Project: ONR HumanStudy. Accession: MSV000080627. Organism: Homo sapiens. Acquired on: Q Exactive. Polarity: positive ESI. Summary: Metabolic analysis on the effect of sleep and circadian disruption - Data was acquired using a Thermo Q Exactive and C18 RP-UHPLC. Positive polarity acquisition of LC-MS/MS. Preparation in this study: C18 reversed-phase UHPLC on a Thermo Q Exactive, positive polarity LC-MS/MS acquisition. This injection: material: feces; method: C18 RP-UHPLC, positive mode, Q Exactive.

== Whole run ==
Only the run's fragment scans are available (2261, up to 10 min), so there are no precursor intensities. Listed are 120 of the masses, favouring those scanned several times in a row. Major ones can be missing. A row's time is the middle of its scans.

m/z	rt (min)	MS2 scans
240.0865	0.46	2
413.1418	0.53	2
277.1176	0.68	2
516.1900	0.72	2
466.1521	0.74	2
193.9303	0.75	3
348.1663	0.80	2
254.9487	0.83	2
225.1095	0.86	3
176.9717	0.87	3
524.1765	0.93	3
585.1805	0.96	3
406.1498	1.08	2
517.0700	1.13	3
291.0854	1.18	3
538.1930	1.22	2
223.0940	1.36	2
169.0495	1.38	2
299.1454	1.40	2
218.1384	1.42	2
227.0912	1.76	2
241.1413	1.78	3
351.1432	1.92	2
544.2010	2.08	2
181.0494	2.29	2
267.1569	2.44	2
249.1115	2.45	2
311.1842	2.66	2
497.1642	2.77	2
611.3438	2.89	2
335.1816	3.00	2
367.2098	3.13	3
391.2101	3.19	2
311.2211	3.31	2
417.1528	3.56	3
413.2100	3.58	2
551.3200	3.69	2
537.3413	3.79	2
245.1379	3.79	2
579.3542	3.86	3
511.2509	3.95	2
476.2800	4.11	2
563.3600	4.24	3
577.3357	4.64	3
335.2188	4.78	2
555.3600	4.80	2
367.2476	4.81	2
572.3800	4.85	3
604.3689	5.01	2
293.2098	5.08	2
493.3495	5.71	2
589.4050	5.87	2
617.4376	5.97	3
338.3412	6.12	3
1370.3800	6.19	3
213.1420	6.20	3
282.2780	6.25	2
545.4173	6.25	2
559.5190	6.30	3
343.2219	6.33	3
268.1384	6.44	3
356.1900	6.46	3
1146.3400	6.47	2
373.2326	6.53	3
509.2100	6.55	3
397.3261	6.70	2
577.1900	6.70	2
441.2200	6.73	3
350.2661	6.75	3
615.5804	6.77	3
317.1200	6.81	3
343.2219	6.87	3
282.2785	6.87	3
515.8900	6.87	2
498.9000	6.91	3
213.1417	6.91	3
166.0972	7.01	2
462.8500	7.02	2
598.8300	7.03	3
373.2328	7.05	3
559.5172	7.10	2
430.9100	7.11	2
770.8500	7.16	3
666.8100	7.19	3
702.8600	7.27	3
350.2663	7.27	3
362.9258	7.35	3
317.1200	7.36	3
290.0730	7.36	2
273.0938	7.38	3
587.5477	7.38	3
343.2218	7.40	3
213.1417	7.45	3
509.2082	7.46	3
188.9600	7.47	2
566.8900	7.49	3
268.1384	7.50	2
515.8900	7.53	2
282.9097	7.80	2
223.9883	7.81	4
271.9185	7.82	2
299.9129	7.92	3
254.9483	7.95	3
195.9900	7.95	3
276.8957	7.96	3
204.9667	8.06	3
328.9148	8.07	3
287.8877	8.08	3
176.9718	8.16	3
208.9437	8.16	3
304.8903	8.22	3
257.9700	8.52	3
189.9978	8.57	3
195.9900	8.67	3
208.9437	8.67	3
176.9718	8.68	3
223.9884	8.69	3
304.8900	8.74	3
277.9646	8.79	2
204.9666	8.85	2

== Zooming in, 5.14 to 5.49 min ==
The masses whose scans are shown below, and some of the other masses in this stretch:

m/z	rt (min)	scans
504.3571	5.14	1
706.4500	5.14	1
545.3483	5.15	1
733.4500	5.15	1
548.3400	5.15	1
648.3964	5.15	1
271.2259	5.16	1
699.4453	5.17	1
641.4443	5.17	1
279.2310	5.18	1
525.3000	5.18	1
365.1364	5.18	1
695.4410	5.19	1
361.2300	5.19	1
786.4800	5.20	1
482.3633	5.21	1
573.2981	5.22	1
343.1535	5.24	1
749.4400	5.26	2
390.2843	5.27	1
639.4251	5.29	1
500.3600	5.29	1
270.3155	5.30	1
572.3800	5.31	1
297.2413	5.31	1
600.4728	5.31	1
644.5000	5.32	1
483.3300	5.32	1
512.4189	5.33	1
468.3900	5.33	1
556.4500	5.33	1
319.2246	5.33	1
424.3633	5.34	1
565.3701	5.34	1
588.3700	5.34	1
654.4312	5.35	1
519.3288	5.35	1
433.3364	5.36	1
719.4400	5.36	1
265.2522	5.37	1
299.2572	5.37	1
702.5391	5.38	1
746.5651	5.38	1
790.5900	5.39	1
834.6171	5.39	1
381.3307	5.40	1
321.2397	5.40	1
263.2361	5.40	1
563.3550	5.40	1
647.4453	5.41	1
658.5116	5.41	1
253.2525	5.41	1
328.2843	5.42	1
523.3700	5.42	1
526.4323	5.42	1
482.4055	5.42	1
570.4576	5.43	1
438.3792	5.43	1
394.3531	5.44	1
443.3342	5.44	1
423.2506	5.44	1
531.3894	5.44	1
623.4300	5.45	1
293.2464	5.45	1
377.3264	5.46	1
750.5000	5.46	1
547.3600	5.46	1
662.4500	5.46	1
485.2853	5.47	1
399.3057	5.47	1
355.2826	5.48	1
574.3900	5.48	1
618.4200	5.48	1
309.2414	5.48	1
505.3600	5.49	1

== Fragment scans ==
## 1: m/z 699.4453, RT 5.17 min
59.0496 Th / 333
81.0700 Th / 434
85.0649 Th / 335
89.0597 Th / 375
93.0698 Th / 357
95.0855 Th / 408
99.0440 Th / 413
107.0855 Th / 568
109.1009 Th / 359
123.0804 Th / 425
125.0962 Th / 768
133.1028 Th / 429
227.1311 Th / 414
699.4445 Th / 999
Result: Small ions: 109.1009 C8H13+, 107.0855 C8H11+, 95.0855 C7H11+, 93.0698 C7H9+, 89.0597 C4H9O2+, 81.0700 C6H9+, 59.0496 C3H7O+. Often a marker: 89.0597 (polyethylene glycol unit); isomers are possible. Formula candidates: C43H57F2N4O2+ 0.15.

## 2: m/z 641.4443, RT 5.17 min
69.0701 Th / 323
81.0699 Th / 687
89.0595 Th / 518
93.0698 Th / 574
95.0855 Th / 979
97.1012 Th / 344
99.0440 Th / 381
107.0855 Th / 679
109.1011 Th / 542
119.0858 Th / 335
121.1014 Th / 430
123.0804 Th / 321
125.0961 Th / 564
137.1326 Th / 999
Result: Small ions: 137.1326 C10H17+, 121.1014 C9H13+, 119.0858 C9H11+, 109.1011 C8H13+, 107.0855 C8H11+, 97.1012 C7H13+, 95.0855 C7H11+, 93.0698 C7H9+, 89.0595 C4H9O2+, 81.0699 C6H9+, 69.0701 C5H9+. Often a marker: 89.0595 (polyethylene glycol unit); isomers are possible. Formula candidates: C32H65O12+ 0.20.

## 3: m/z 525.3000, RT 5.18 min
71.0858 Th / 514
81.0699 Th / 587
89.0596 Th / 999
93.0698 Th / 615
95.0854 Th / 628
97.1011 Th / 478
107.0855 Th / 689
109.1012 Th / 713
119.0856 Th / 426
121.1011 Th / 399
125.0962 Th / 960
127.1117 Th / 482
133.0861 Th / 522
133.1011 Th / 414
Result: Small ions: 133.1011 C10H13+, 121.1011 C9H13+, 119.0856 C9H11+, 109.1012 C8H13+, 107.0855 C8H11+, 97.1011 C7H13+, 95.0854 C7H11+, 93.0698 C7H9+, 89.0596 C4H9O2+, 81.0699 C6H9+, 71.0858 C5H11+. Often a marker: 89.0596 (polyethylene glycol unit); isomers are possible.

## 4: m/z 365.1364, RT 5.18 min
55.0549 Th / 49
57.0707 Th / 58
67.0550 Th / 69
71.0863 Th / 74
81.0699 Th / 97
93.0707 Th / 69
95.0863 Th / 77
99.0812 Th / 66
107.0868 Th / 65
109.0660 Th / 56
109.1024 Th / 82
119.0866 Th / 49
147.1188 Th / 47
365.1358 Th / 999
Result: Tentative composition C20H22NaO5+. This scan alone may not settle the call.
Peak formulas, by exact mass: 55.0549 C4H7+ | 57.0707 C4H9+ | 67.0550 C5H7+ | 71.0863 C5H11+ | 81.0699 C6H9+ | 93.0707 C7H9+ | 95.0863 C7H11+ | 99.0812 C6H11O+ | 107.0868 C8H11+ | 109.0660 C7H9O+ | 109.1024 C8H13+ | 119.0866 C9H11+ | 365.1358 precursor

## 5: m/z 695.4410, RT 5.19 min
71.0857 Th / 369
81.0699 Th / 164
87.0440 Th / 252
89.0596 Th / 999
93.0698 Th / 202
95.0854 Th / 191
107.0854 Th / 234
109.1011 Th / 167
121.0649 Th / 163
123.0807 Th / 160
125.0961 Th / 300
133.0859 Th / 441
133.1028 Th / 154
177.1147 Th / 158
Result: Small ions: 109.1011 C8H13+, 107.0854 C8H11+, 95.0854 C7H11+, 93.0698 C7H9+, 89.0596 C4H9O2+, 87.0440 C4H7O2+, 81.0699 C6H9+, 71.0857 C5H11+. Often a marker: 89.0596 (polyethylene glycol unit); isomers are possible.

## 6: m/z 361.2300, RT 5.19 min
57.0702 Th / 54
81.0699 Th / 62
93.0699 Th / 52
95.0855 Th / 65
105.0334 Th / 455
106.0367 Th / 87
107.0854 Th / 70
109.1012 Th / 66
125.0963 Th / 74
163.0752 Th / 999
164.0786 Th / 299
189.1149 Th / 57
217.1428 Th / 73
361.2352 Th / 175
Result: Small ions: 109.1012 C8H13+, 107.0854 C8H11+, 95.0855 C7H11+, 93.0699 C7H9+, 81.0699 C6H9+, 57.0702 C4H9+.

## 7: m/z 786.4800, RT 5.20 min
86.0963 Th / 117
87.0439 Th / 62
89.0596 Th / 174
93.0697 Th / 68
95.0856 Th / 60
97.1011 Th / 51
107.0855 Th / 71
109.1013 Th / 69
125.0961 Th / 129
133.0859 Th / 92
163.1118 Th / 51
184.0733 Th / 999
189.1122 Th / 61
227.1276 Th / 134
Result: Small ions: 109.1013 C8H13+, 107.0855 C8H11+, 97.1011 C7H13+, 95.0856 C7H11+, 93.0697 C7H9+, 89.0596 C4H9O2+, 87.0439 C4H7O2+, 86.0963 C5H12N+. Often a marker: 89.0596 (polyethylene glycol unit); isomers are possible.

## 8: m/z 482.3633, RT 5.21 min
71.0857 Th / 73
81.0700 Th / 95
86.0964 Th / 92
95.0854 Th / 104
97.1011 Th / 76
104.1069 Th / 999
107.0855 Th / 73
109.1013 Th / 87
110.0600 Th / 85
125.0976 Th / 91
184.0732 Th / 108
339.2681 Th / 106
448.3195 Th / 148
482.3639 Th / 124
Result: A weak lead: LPC O-16:0, C24H52NO6P, [M+H]+. Another ion of the same compound would help confirm this.
Peak formulas, by exact mass: 71.0857 C5H11+ | 81.0700 C6H9+ | 86.0964 C5H12N+ | 95.0854 C7H11+ | 97.1011 C7H13+ | 104.1069 C5H14NO+ | 107.0855 C8H11+ | 109.1013 C8H13+ | 110.0600 C6H8NO+ | 184.0732 C5H15NO4P+ | 339.2681 C17H40O4P+ | 448.3195 C23H47NO5P+ | 482.3639 precursor

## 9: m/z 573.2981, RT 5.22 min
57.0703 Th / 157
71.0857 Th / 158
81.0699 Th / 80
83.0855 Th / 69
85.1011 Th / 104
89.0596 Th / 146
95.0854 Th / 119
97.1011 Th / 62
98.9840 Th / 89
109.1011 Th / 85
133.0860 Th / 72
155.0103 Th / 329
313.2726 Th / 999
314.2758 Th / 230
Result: Likely the lipid LPI 16:0 (C25H49O12P, [M+H]+).
Peak formulas, by exact mass: 57.0703 C4H9+ | 71.0857 C5H11+ | 81.0699 C6H9+ | 83.0855 C6H11+ | 85.1011 C6H13+ | 89.0596 C4H9O2+ | 95.0854 C7H11+ | 97.1011 C7H13+ | 98.9840 H4O4P+ | 109.1011 C8H13+ | 133.0860 C6H13O3+ | 155.0103 C3H8O5P+ | 313.2726 C19H37O3+

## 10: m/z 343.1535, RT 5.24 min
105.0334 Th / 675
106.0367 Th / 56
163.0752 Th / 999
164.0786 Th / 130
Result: Tentatively Di(propylene glycol) dibenzoate, CC(COCC(C)OC(=O)c1ccccc1)OC(=O)c1ccccc1 (C20H22O5, [M+H]+). Likely class: Benzene and substituted derivatives.
Peak formulas, by exact mass: 105.0334 C7H5O+ | 163.0752 C10H11O2+
Possible structures for C20H22O5 [M+H]+ (probability): Di(propylene glycol) dibenzoate, CC(COCC(C)OC(=O)c1ccccc1)OC(=O)c1ccccc1, p=0.61 | 2-(2-benzoyloxypropoxy)propyl benzoate, CC(COC(=O)c1ccccc1)OCC(C)OC(=O)c1ccccc1, p=0.11 | 3-(3-benzoyloxypropoxy)propyl benzoate, O=C(OCCCOCCCOC(=O)c1ccccc1)c1ccccc1, p=0.10 | 2-(1-benzoyloxypropan-2-yloxy)propyl benzoate, CC(COC(=O)c1ccccc1)OC(C)COC(=O)c1ccccc1, p=0.09 | none of these, p=0.09

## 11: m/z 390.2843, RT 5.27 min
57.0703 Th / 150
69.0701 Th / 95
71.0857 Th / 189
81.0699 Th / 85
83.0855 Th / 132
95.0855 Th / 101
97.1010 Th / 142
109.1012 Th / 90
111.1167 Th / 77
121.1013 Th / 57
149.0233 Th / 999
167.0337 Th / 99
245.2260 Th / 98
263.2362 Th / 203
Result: C20H40NO6+; most likely C20H36O6 as [M+NH4]+. No structure assigned. This scan alone may not settle the call.
Peak formulas, by exact mass: 57.0703 C4H9+ | 69.0701 C5H9+ | 71.0857 C5H11+ | 81.0699 C6H9+ | 83.0855 C6H11+ | 95.0855 C7H11+ | 97.1010 C7H13+ | 109.1012 C8H13+ | 111.1167 C8H15+ | 121.1013 C9H13+ | 149.0233 C8H5O3+ | 167.0337 C8H7O4+ | 245.2260 C18H29+ | 263.2362 C18H31O+

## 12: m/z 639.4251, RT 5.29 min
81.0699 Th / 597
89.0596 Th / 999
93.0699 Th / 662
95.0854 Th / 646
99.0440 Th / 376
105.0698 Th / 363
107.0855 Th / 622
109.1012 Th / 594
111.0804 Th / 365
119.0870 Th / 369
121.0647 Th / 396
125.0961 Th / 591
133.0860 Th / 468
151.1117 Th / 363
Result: Small ions: 109.1012 C8H13+, 107.0855 C8H11+, 105.0698 C8H9+, 95.0854 C7H11+, 93.0699 C7H9+, 89.0596 C4H9O2+, 81.0699 C6H9+. Often a marker: 89.0596 (polyethylene glycol unit); isomers are possible.

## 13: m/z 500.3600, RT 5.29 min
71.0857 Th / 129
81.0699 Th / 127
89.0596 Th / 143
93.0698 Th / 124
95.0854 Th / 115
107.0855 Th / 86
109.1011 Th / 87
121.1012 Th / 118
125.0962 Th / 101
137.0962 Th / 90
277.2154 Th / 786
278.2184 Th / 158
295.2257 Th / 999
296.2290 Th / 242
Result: Tentative composition C27H50NO7+. This spectrum alone may not be enough to confirm it.
Peak formulas, by exact mass: 71.0857 C5H11+ | 81.0699 C6H9+ | 93.0698 C7H9+ | 95.0854 C7H11+ | 107.0855 C8H11+ | 109.1011 C8H13+ | 121.1012 C9H13+ | 137.0962 C9H13O+ | 277.2154 C18H29O2+ | 295.2257 C18H31O3+
Possible structures for C27H46O7 [M+NH4]+ (probability): CC(CCC(=O)OCC(O)CO)C1CCC2C3C(O)CC4CC(O)CCC4(C)C3CC(O)C12C (in silico), p=0.07 | CC(CCC(=O)OC(CO)CO)C1CCC2C3C(O)CC4CC(O)CCC4(C)C3CC(O)C12C (in silico), p=0.04 | none of these, p=0.89

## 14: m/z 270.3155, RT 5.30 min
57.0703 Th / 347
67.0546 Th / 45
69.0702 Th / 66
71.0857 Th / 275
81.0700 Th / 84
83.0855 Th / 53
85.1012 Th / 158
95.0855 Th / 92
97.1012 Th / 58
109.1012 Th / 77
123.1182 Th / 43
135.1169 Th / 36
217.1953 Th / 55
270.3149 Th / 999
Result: Tentative composition C18H40N+. This scan alone may not settle the call.
Peak formulas, by exact mass: 57.0703 C4H9+ | 69.0702 C5H9+ | 71.0857 C5H11+ | 83.0855 C6H11+ | 85.1012 C6H13+ | 97.1012 C7H13+ | 270.3149 precursor

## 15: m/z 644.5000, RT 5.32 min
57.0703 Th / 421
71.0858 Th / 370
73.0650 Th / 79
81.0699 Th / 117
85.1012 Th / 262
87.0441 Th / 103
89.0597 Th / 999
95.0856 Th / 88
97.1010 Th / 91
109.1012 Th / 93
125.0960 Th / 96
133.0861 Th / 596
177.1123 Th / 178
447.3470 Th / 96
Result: Small ions: 109.1012 C8H13+, 97.1010 C7H13+, 95.0856 C7H11+, 89.0597 C4H9O2+, 87.0441 C4H7O2+, 85.1012 C6H13+, 81.0699 C6H9+, 71.0858 C5H11+, 57.0703 C4H9+. Often a marker: 89.0597 (polyethylene glycol unit); isomers are possible.

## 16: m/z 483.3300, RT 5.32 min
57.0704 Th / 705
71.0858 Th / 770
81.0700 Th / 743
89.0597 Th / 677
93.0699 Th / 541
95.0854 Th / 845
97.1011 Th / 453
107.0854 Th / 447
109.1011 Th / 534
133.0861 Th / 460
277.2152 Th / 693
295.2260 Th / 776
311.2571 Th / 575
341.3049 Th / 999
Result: Small ions: 109.1011 C8H13+, 107.0854 C8H11+, 97.1011 C7H13+, 95.0854 C7H11+, 93.0699 C7H9+, 89.0597 C4H9O2+, 81.0700 C6H9+, 71.0858 C5H11+, 57.0704 C4H9+. Often a marker: 89.0597 (polyethylene glycol unit); isomers are possible.

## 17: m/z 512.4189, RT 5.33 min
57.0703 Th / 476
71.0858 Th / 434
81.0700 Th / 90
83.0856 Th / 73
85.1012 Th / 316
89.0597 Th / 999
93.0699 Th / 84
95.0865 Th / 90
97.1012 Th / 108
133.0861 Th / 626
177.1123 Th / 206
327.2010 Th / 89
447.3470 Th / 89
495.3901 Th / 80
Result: [M+NH4]+ of C26H54O8; a weak lead is Dodecylheptaglycol, CCCCCCCCCCCCOCCOCCOCCOCCOCCOCCOCCO or something close to it.
Peak formulas, by exact mass: 57.0703 C4H9+ | 71.0858 C5H11+ | 81.0700 C6H9+ | 83.0856 C6H11+ | 85.1012 C6H13+ | 89.0597 C4H9O2+ | 93.0699 C7H9+ | 95.0865 C7H11+ | 97.1012 C7H13+ | 133.0861 C6H13O3+ | 177.1123 C8H17O4+ | 327.2010 C14H31O8+ | 495.3901 C26H55O8+ (loss of NH3)

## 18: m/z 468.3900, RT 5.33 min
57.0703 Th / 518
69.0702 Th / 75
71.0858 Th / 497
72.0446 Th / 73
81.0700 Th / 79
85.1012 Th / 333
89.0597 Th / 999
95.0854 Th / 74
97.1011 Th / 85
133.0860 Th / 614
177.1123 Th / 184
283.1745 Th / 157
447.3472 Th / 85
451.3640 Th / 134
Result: [M+NH4]+ of C24H50O7; a weak lead is Hexaethylene glycol monododecyl ether, CCCCCCCCCCCCOCCOCCOCCOCCOCCOCCO or something close to it.
Peak formulas, by exact mass: 57.0703 C4H9+ | 69.0702 C5H9+ | 71.0858 C5H11+ | 81.0700 C6H9+ | 85.1012 C6H13+ | 95.0854 C7H11+ | 97.1011 C7H13+ | 283.1745 C12H27O7+ | 451.3640 C24H51O7+ (loss of NH3)

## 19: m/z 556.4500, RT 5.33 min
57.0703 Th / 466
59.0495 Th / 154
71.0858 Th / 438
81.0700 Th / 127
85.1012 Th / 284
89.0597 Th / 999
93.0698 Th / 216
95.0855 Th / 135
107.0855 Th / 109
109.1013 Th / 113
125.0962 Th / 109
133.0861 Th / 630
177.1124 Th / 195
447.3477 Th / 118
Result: Small ions: 109.1013 C8H13+, 107.0855 C8H11+, 95.0855 C7H11+, 93.0698 C7H9+, 89.0597 C4H9O2+, 85.1012 C6H13+, 81.0700 C6H9+, 71.0858 C5H11+, 59.0495 C3H7O+, 57.0703 C4H9+. Often a marker: 89.0597 (polyethylene glycol unit); isomers are possible.

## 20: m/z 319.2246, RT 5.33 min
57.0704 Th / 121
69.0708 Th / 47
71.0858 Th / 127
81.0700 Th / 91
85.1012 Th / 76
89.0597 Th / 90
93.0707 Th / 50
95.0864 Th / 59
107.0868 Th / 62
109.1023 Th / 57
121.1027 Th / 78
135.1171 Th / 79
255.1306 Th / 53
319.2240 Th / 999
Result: C18H32NaO3+; most likely C18H32O3 as [M+Na]+. No structure assigned.
Peak formulas, by exact mass: 57.0704 C4H9+ | 69.0708 C5H9+ | 71.0858 C5H11+ | 81.0700 C6H9+ | 85.1012 C6H13+ | 93.0707 C7H9+ | 95.0864 C7H11+ | 107.0868 C8H11+ | 109.1023 C8H13+ | 135.1171 C10H15+ | 319.2240 precursor

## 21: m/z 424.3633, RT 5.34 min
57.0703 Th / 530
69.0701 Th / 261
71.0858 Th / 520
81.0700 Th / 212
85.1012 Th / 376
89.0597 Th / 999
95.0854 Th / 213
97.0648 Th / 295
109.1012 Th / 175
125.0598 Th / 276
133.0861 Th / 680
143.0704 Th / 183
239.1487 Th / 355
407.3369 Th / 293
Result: [M+NH4]+ of C22H46O6; a weak lead is Laureth-5, CCCCCCCCCCCCOCCOCCOCCOCCOCCO or something close to it.
Peak formulas, by exact mass: 57.0703 C4H9+ | 69.0701 C5H9+ | 71.0858 C5H11+ | 81.0700 C6H9+ | 85.1012 C6H13+ | 95.0854 C7H11+ | 97.0648 C6H9O+ | 109.1012 C8H13+ | 125.0598 C7H9O2+ | 143.0704 C7H11O3+ | 239.1487 C10H23O6+ | 407.3369 C22H47O6+ (loss of NH3)

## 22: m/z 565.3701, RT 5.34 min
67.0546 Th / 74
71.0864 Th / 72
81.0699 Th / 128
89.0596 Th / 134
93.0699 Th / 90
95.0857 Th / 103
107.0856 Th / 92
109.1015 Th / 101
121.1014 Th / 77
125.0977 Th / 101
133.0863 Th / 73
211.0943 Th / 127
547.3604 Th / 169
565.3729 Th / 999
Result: C30H54NaO8+; most likely C30H54O8 as [M+Na]+. No structure assigned. Another ion of the same compound would help confirm this.
Peak formulas, by exact mass: 67.0546 C5H7+ | 71.0864 C5H11+ | 81.0699 C6H9+ | 93.0699 C7H9+ | 95.0857 C7H11+ | 107.0856 C8H11+ | 109.1015 C8H13+ | 121.1014 C9H13+ | 211.0943 C9H16NaO4+ | 547.3604 C30H52NaO7+ (loss of H2O) | 565.3729 precursor

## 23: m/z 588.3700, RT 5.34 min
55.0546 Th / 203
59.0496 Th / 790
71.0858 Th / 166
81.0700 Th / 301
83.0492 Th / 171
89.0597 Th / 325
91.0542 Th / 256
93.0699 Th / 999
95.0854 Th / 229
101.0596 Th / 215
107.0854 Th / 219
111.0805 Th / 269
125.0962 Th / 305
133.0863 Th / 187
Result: C30H54NO10+; most likely C30H50O10 as [M+NH4]+. No structure assigned.
Peak formulas, by exact mass: 55.0546 C4H7+ | 59.0496 C3H7O+ | 71.0858 C5H11+ | 81.0700 C6H9+ | 83.0492 C5H7O+ | 89.0597 C4H9O2+ | 91.0542 C7H7+ | 93.0699 C7H9+ | 95.0854 C7H11+ | 101.0596 C5H9O2+ | 107.0854 C8H11+ | 111.0805 C7H11O+ | 133.0863 C6H13O3+

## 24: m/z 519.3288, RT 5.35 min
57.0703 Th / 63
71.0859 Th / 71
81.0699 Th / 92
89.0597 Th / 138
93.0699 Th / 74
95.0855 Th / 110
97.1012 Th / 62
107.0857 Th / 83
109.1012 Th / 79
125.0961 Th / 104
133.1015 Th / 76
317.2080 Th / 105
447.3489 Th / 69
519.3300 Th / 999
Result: Tentative composition C25H52KO8+. Another ion of the same compound would help confirm this.
Peak formulas, by exact mass: 57.0703 C4H9+ | 71.0859 C5H11+ | 81.0699 C6H9+ | 89.0597 C4H9O2+ | 93.0699 C7H9+ | 95.0855 C7H11+ | 97.1012 C7H13+ | 107.0857 C8H11+ | 109.1012 C8H13+ | 133.1015 C10H13+ | 519.3300 precursor

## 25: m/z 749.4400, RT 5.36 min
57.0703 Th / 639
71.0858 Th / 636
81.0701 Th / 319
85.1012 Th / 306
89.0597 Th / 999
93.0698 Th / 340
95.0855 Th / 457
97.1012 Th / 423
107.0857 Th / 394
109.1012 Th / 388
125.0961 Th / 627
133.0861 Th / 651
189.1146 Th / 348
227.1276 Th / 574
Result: Small ions: 109.1012 C8H13+, 107.0857 C8H11+, 97.1012 C7H13+, 95.0855 C7H11+, 93.0698 C7H9+, 89.0597 C4H9O2+, 85.1012 C6H13+, 81.0701 C6H9+, 71.0858 C5H11+, 57.0703 C4H9+. Often a marker: 89.0597 (polyethylene glycol unit); isomers are possible.

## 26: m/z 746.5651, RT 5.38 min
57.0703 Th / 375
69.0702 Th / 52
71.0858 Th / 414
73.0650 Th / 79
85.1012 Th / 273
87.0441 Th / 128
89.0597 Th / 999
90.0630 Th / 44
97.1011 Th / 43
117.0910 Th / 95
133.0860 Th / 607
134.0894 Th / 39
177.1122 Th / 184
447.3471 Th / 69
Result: C37H80NO13+; most likely C37H76O13 as [M+NH4]+. No structure assigned.
Peak formulas, by exact mass: 57.0703 C4H9+ | 69.0702 C5H9+ | 71.0858 C5H11+ | 73.0650 C4H9O+ | 85.1012 C6H13+ | 87.0441 C4H7O2+ | 89.0597 C4H9O2+ | 97.1011 C7H13+ | 117.0910 C6H13O2+ | 133.0860 C6H13O3+ | 177.1122 C8H17O4+

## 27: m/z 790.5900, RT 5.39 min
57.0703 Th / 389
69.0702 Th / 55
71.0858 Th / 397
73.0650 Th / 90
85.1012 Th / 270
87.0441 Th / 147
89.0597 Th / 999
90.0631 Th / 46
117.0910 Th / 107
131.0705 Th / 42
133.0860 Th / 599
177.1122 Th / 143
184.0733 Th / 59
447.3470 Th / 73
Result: C39H84NO14+; most likely C39H80O14 as [M+NH4]+. No structure assigned.
Peak formulas, by exact mass: 57.0703 C4H9+ | 69.0702 C5H9+ | 71.0858 C5H11+ | 73.0650 C4H9O+ | 85.1012 C6H13+ | 87.0441 C4H7O2+ | 89.0597 C4H9O2+ | 117.0910 C6H13O2+ | 131.0705 C6H11O3+ | 133.0860 C6H13O3+ | 177.1122 C8H17O4+
Possible structures for C39H80O14 [M+NH4]+ (probability): CCCCCCCCCCCCCOCCOCCOCCOCCOCCOCCOCCOCCOCCOCCOCCOCCOCCO, p=0.26 | CC(C)CCCCCCCCCCOCCOCCOCCOCCOCCOCCOCCOCCOCCOCCOCCOCCOCCO, p=0.05 | none of these, p=0.69

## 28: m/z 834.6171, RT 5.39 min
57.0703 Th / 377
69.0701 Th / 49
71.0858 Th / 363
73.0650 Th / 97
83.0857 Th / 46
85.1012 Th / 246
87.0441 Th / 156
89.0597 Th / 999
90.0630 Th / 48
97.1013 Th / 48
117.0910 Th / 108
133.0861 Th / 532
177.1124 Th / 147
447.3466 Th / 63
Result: C41H88NO15+; most likely C41H84O15 as [M+NH4]+. No structure assigned.
Peak formulas, by exact mass: 57.0703 C4H9+ | 69.0701 C5H9+ | 71.0858 C5H11+ | 73.0650 C4H9O+ | 83.0857 C6H11+ | 85.1012 C6H13+ | 87.0441 C4H7O2+ | 89.0597 C4H9O2+ | 97.1013 C7H13+ | 117.0910 C6H13O2+ | 133.0861 C6H13O3+ | 177.1124 C8H17O4+ | 447.3466 C28H47O4+
Possible structures for C41H84O15 [M+NH4]+ (probability): CCCCCCCCCCCCCOCCOCCOCCOCCOCCOCCOCCOCCOCCOCCOCCOCCOCCOCCO, p=0.28 | CC(C)CCCCCCCCCCOCCOCCOCCOCCOCCOCCOCCOCCOCCOCCOCCOCCOCCOCCO, p=0.06 | none of these, p=0.66

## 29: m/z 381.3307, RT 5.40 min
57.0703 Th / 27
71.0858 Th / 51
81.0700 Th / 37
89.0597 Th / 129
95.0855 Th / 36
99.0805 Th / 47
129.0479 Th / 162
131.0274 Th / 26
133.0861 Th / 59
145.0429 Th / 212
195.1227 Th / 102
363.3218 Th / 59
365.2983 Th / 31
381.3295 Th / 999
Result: Losses from the precursor: H2O to 363.3218. Small ions: 95.0855 C7H11+, 89.0597 C4H9O2+, 81.0700 C6H9+, 71.0858 C5H11+, 57.0703 C4H9+. Often a marker: 89.0597 (polyethylene glycol unit); isomers are possible.

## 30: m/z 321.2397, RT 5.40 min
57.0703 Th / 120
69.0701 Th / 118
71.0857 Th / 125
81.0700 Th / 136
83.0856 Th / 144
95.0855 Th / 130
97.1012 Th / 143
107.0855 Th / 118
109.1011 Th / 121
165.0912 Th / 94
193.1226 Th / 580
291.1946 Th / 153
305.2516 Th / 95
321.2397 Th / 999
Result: Tentative composition C18H34NaO3+.
Peak formulas, by exact mass: 57.0703 C4H9+ | 69.0701 C5H9+ | 71.0857 C5H11+ | 81.0700 C6H9+ | 83.0856 C6H11+ | 95.0855 C7H11+ | 97.1012 C7H13+ | 107.0855 C8H11+ | 109.1011 C8H13+ | 291.1946 C16H28NaO3+ (loss of C2H6) | 321.2397 precursor
Possible structures for C18H34O3 [M+Na]+ (probability): 13-oxo-octadecanoic acid, CCCCCC(=O)CCCCCCCCCCCC(=O)O, p=0.05 | 10-Oxooctadecanoic acid, CCCCCCCCC(=O)CCCCCCCCC(=O)O, p=0.04 | 9-Oxooctadecanoic acid, CCCCCCCCCC(=O)CCCCCCCC(=O)O, p=0.03 | none of these, p=0.88

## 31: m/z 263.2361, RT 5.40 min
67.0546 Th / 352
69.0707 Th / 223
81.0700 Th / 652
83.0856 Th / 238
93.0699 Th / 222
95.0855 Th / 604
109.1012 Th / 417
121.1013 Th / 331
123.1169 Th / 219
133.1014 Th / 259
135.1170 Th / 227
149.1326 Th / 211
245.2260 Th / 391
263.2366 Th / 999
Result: Ion formula C18H31O+; adduct and structure open.
Peak formulas, by exact mass: 67.0546 C5H7+ | 69.0707 C5H9+ | 81.0700 C6H9+ | 83.0856 C6H11+ | 93.0699 C7H9+ | 95.0855 C7H11+ | 109.1012 C8H13+ | 121.1013 C9H13+ | 123.1169 C9H15+ | 133.1014 C10H13+ | 135.1170 C10H15+ | 149.1326 C11H17+ | 245.2260 C18H29+ (loss of H2O) | 263.2366 precursor

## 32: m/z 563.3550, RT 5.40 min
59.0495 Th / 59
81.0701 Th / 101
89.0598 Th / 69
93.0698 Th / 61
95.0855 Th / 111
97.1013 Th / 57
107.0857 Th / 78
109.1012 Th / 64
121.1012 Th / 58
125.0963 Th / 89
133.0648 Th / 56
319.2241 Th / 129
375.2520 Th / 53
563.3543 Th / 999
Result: Tentative composition C30H52NaO8+.
Peak formulas, by exact mass: 59.0495 C3H7O+ | 81.0701 C6H9+ | 93.0698 C7H9+ | 95.0855 C7H11+ | 97.1013 C7H13+ | 107.0857 C8H11+ | 109.1012 C8H13+ | 121.1012 C9H13+ | 133.0648 C9H9O+ | 563.3543 precursor

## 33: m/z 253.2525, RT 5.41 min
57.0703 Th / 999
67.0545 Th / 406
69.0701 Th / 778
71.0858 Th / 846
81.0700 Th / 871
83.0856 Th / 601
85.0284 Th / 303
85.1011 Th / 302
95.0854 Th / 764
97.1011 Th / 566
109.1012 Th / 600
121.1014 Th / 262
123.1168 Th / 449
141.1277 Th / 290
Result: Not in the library, but it fragments like FA 18:1 offset by -30.0106 = -CH2O. (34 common, 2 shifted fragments) That gives C17H32O ([M+H]+). Treat the relationship as a lead only.
Peak formulas, by exact mass: 57.0703 C4H9+ | 67.0545 C5H7+ | 69.0701 C5H9+ | 71.0858 C5H11+ | 81.0700 C6H9+ | 83.0856 C6H11+ | 85.1011 C6H13+ | 95.0854 C7H11+ | 97.1011 C7H13+ | 109.1012 C8H13+ | 121.1014 C9H13+ | 123.1168 C9H15+ | 141.1277 C9H17O+

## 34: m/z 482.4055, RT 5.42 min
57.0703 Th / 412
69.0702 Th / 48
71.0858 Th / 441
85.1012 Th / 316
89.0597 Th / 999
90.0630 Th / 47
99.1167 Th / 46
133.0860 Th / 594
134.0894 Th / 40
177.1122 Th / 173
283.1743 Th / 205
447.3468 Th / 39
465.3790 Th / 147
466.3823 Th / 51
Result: C25H56NO7+; most likely C25H52O7 as [M+NH4]+. No structure assigned. Likely class: Organooxygen compounds.
Peak formulas, by exact mass: 57.0703 C4H9+ | 69.0702 C5H9+ | 71.0858 C5H11+ | 85.1012 C6H13+ | 99.1167 C7H15+ | 283.1743 C12H27O7+ | 465.3790 C25H53O7+ (loss of NH3)

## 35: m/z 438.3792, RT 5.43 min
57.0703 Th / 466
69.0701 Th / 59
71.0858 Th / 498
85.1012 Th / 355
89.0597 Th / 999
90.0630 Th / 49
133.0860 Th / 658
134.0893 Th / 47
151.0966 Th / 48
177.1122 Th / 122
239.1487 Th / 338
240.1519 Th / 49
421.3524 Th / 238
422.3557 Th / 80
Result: C23H52NO6+; most likely C23H48O6 as [M+NH4]+. No structure assigned. Likely class: Organooxygen compounds.
Peak formulas, by exact mass: 57.0703 C4H9+ | 69.0701 C5H9+ | 71.0858 C5H11+ | 85.1012 C6H13+ | 151.0966 C6H15O4+ | 239.1487 C10H23O6+ | 421.3524 C23H49O6+ (loss of NH3)

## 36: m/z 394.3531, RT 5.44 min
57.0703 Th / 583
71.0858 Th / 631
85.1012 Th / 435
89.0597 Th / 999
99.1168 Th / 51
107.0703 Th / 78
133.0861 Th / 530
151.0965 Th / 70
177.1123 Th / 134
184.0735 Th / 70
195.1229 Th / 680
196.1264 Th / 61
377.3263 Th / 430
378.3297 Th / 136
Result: C21H48NO5+; most likely C21H44O5 as [M+NH4]+. No structure assigned.
Peak formulas, by exact mass: 57.0703 C4H9+ | 71.0858 C5H11+ | 85.1012 C6H13+ | 99.1168 C7H15+ | 107.0703 C4H11O3+ | 151.0965 C6H15O4+ | 195.1229 C8H19O5+ | 377.3263 C21H45O5+ (loss of NH3)

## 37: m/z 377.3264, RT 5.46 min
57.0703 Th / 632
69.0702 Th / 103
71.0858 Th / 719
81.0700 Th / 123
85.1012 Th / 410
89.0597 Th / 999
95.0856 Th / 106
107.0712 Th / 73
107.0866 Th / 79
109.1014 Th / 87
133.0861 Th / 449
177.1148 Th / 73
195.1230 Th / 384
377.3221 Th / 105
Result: Elutes with scan 36, and together they fit one molecule, C21H44O5, as [M+NH4]+ there and [M+H]+ here. [M+H]+ of C21H44O5; a weak lead is 2-[2-[2-(2-tridecoxyethoxy)ethoxy]ethoxy]ethanol, CCCCCCCCCCCCCOCCOCCOCCOCCO or something close to it.
Peak formulas, by exact mass: 57.0703 C4H9+ | 69.0702 C5H9+ | 71.0858 C5H11+ | 81.0700 C6H9+ | 85.1012 C6H13+ | 95.0856 C7H11+ | 107.0712 C4H11O3+ | 107.0866 C8H11+ | 109.1014 C8H13+ | 195.1230 C8H19O5+ | 377.3221 precursor

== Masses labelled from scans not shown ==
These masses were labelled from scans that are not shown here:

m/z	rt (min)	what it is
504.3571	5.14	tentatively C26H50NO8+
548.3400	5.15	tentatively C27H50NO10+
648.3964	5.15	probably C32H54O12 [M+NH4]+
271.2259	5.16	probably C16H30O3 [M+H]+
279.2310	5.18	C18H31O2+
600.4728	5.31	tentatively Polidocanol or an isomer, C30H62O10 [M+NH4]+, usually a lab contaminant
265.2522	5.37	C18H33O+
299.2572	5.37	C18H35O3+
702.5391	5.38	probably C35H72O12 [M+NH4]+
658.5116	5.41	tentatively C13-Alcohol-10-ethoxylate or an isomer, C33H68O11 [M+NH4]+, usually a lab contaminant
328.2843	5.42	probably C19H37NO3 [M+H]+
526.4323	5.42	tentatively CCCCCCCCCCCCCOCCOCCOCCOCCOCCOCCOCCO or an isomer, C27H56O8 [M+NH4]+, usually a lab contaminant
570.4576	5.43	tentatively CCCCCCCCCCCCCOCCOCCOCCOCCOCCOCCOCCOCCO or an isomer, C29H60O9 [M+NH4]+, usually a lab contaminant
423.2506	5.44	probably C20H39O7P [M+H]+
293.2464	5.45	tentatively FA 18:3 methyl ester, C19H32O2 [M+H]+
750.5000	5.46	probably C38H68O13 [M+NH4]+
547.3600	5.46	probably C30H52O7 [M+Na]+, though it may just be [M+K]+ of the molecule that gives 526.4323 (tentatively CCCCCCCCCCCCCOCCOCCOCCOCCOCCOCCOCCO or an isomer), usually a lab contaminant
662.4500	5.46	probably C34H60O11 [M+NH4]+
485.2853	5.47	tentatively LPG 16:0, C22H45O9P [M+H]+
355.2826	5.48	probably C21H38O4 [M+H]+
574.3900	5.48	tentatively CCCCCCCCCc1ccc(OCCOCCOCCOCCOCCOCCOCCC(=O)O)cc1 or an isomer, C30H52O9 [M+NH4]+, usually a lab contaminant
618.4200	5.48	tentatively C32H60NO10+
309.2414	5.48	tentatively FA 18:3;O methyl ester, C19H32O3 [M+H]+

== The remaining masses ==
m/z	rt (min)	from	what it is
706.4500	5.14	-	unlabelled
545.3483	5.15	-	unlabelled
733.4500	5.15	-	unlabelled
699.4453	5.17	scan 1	unlabelled
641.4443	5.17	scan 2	unlabelled
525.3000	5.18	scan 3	unlabelled
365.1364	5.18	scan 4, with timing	probably [M+Na]+ of the molecule that gives 343.1535 (tentatively Di(propylene glycol) dibenzoate), usually a lab contaminant
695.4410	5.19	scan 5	unlabelled
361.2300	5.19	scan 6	unlabelled
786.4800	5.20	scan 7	unlabelled
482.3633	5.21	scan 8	tentatively LPC O-16:0, C24H52NO6P [M+H]+
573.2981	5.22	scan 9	likely LPI 16:0, C25H49O12P [M+H]+
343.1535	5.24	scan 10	tentatively Di(propylene glycol) dibenzoate, C20H22O5 [M+H]+, usually a lab contaminant
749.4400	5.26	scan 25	unlabelled
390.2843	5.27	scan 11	probably C20H36O6 [M+NH4]+
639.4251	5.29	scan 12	unlabelled
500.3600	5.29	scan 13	tentatively C27H50NO7+
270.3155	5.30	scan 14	tentatively C18H40N+
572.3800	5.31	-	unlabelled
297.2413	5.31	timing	probably [M+H]+ of the molecule that gives 319.2246 (C18H32O3)
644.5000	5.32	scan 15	unlabelled
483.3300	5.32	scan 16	unlabelled
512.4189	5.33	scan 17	tentatively Dodecylheptaglycol or an isomer, C26H54O8 [M+NH4]+, usually a lab contaminant
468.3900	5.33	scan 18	tentatively Hexaethylene glycol monododecyl ether or an isomer, C24H50O7 [M+NH4]+, usually a lab contaminant
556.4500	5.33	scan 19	unlabelled
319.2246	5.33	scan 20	probably C18H32O3 [M+Na]+
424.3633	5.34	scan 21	tentatively Laureth-5 or an isomer, C22H46O6 [M+NH4]+, usually a lab contaminant
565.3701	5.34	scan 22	probably C30H54O8 [M+Na]+
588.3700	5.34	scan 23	probably C30H50O10 [M+NH4]+
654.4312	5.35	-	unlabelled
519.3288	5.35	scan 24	tentatively C25H52KO8+
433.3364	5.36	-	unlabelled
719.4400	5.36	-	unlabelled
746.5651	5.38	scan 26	probably C37H76O13 [M+NH4]+
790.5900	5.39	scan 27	probably C39H80O14 [M+NH4]+
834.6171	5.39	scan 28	probably C41H84O15 [M+NH4]+
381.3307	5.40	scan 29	unlabelled
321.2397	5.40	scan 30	tentatively C18H34NaO3+
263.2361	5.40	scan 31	C18H31O+
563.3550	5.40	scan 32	tentatively C30H52NaO8+
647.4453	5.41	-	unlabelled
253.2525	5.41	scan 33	probably C17H32O [M+H]+
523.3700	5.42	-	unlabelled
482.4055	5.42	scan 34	probably C25H52O7 [M+NH4]+, in a PEG-type series, so probably a contaminant
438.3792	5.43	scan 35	probably C23H48O6 [M+NH4]+, in a PEG-type series, so probably a contaminant
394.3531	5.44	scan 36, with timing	probably [M+NH4]+ of the molecule that gives 377.3264 (C21H44O5), usually a lab contaminant
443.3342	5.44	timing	probably [M+Na]+ of the molecule that gives 438.3792 (C23H48O6), in a PEG-type series, so probably a contaminant
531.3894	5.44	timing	probably [M+Na]+ of the molecule that gives 526.4323 (tentatively CCCCCCCCCCCCCOCCOCCOCCOCCOCCOCCOCCO or an isomer), usually a lab contaminant
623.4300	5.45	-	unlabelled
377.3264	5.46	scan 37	tentatively 2-[2-[2-(2-tridecoxyethoxy)ethoxy]ethoxy]ethanol or an isomer, C21H44O5 [M+H]+, usually a lab contaminant
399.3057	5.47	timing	probably [M+Na]+ of the molecule that gives 377.3264 (C21H44O5), usually a lab contaminant
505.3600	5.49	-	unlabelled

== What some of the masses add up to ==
- At 5.24 min, 2 masses probably come from one molecule, tentatively Di(propylene glycol) dibenzoate (C20H22O5), usually a lab contaminant: 343.1535 [M+H]+ and 365.1364 [M+Na]+.
- At 5.33 min, 2 masses probably come from one molecule, C18H32O3: 319.2246 [M+Na]+ and 297.2413 [M+H]+.
- At 5.42 min, 2 masses probably come from one molecule, tentatively CCCCCCCCCCCCCOCCOCCOCCOCCOCCOCCOCCO or an isomer (C27H56O8), usually a lab contaminant: 526.4323 [M+NH4]+ and 531.3894 [M+Na]+.
- At 5.43 min, 2 masses probably come from one molecule, C23H48O6, in a PEG-type series, so probably a contaminant: 438.3792 [M+NH4]+ and 443.3342 [M+Na]+.
- At 5.46 min, 3 masses probably come from one molecule, tentatively 2-[2-[2-(2-tridecoxyethoxy)ethoxy]ethoxy]ethanol or an isomer (C21H44O5), usually a lab contaminant: 377.3264 [M+H]+, 399.3057 [M+Na]+ and 394.3531 [M+NH4]+.